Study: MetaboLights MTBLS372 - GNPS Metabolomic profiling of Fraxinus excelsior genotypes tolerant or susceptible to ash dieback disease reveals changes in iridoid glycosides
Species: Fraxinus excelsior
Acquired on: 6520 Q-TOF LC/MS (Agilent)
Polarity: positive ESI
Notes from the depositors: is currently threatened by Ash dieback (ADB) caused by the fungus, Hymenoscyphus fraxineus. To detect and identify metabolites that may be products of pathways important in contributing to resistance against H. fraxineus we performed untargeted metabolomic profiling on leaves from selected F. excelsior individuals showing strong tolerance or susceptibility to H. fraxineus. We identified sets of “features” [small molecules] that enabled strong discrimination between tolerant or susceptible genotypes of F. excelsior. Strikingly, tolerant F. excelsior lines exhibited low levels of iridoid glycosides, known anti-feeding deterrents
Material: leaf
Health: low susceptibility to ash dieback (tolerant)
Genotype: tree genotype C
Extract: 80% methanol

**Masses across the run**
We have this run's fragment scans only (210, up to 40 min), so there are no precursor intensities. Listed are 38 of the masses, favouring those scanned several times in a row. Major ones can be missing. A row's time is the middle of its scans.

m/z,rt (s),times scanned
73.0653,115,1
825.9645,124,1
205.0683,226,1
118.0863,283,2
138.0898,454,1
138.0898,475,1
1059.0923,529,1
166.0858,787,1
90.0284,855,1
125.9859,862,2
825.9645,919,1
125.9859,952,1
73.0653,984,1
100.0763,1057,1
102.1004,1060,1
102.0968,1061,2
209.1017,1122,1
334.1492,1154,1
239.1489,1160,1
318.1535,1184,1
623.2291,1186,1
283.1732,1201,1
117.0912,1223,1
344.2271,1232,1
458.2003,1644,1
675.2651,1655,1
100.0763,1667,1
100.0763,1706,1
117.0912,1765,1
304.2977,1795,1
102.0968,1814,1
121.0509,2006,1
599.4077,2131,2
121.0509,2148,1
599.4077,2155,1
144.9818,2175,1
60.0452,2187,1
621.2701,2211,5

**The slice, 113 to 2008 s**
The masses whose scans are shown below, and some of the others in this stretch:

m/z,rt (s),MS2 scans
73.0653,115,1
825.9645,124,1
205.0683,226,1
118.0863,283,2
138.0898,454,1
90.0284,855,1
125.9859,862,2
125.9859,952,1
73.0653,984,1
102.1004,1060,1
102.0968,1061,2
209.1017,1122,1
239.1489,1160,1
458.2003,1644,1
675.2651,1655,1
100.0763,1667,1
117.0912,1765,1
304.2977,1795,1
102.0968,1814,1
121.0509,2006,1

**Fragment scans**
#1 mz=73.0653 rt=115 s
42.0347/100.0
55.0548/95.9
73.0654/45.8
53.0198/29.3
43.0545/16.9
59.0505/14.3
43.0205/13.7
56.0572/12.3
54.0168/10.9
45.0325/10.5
Tentative composition C4H9O+. This spectrum alone may not be enough to confirm it.

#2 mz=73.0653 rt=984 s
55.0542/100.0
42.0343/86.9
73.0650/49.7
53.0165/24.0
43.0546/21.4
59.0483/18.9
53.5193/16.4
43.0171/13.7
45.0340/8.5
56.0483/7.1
Tentative composition C4H9O+. This spectrum alone may not be enough to confirm it. Confidence 0.56.
Chance of each structure for C4H8O [M+H]+: 0.30 Butanone, CCC(C)=O; 0.06 2-methylpropanal, CC(C)C=O; 0.03 Butanal, CCCC=O; 0.61 something else
Fragment ions: 73.0650 C4H9O+ precursor; 59.0483 C3H7O+ (loss of CH2); 55.0542 C4H7+ (loss of H2O); 45.0340 C2H5O+ (loss of C2H4); 43.0546 C3H7+ (loss of CH2O); 43.0171 C2H3O+ (loss of C2H6)

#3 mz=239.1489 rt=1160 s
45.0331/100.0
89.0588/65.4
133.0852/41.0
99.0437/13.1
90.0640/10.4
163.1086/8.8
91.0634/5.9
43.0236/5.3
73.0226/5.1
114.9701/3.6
[M+H]+ of C10H22O6; best candidate, uncertain: pentaethylene glycol, OCCOCCOCCOCCOCCO. Confidence 0.64.
Chance of each structure for C10H22O6 [M+H]+: 0.64 pentaethylene glycol, OCCOCCOCCOCCOCCO; 0.36 something else
Fragment ions: 133.0852 C6H13O3+; 99.0437 C5H7O2+; 89.0588 C4H9O2+; 45.0331 C2H5O+

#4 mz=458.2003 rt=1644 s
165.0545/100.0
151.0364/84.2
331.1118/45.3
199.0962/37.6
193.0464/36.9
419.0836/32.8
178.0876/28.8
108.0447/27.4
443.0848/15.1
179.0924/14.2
Fragments with one fitting formula: 108.0447 C6H6NO+.

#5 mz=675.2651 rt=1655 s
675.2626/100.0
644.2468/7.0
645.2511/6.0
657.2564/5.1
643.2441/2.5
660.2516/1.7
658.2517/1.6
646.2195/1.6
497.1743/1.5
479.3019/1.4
Candidate ion formulas, none certain: C38H40N2NaO8+, score 0.76. The first would be C38H40N2O8 as [M+Na]+. Assuming C38H40N2NaO8+: peaks explained: 657.2564 C38H38N2NaO7+, 645.2511 C37H38N2NaO7+. Neutral losses: H2O to 657.2564, CH2O to 645.2511.

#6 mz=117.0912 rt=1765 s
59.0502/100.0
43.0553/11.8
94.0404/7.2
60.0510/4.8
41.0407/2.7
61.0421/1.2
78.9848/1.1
Tentative composition C6H13O2+. This spectrum alone may not be enough to confirm it.

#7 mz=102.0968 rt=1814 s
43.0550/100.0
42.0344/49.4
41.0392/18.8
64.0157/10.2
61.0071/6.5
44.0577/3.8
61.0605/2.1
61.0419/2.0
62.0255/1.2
Not annotated.

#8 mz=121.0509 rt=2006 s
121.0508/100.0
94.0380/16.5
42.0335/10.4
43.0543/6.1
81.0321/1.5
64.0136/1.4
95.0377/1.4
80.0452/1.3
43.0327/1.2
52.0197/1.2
Tentative composition C5H5N4+. This spectrum alone may not be enough to confirm it.

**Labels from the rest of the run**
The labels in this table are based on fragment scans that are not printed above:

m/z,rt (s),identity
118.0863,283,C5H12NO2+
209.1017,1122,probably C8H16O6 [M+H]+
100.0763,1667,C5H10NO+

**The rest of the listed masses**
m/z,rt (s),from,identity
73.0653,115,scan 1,tentatively C4H9O+
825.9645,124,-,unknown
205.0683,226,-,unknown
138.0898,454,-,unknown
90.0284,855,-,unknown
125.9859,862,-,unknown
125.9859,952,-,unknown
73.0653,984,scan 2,tentatively C4H9O+
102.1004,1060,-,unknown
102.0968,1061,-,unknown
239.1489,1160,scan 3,"tentatively pentaethylene glycol, C10H22O6 [M+H]+, usually a lab contaminant"
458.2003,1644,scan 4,unknown
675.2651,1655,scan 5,unknown
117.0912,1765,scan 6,tentatively C6H13O2+
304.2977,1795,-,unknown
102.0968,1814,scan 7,unknown
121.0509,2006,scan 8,tentatively C5H5N4+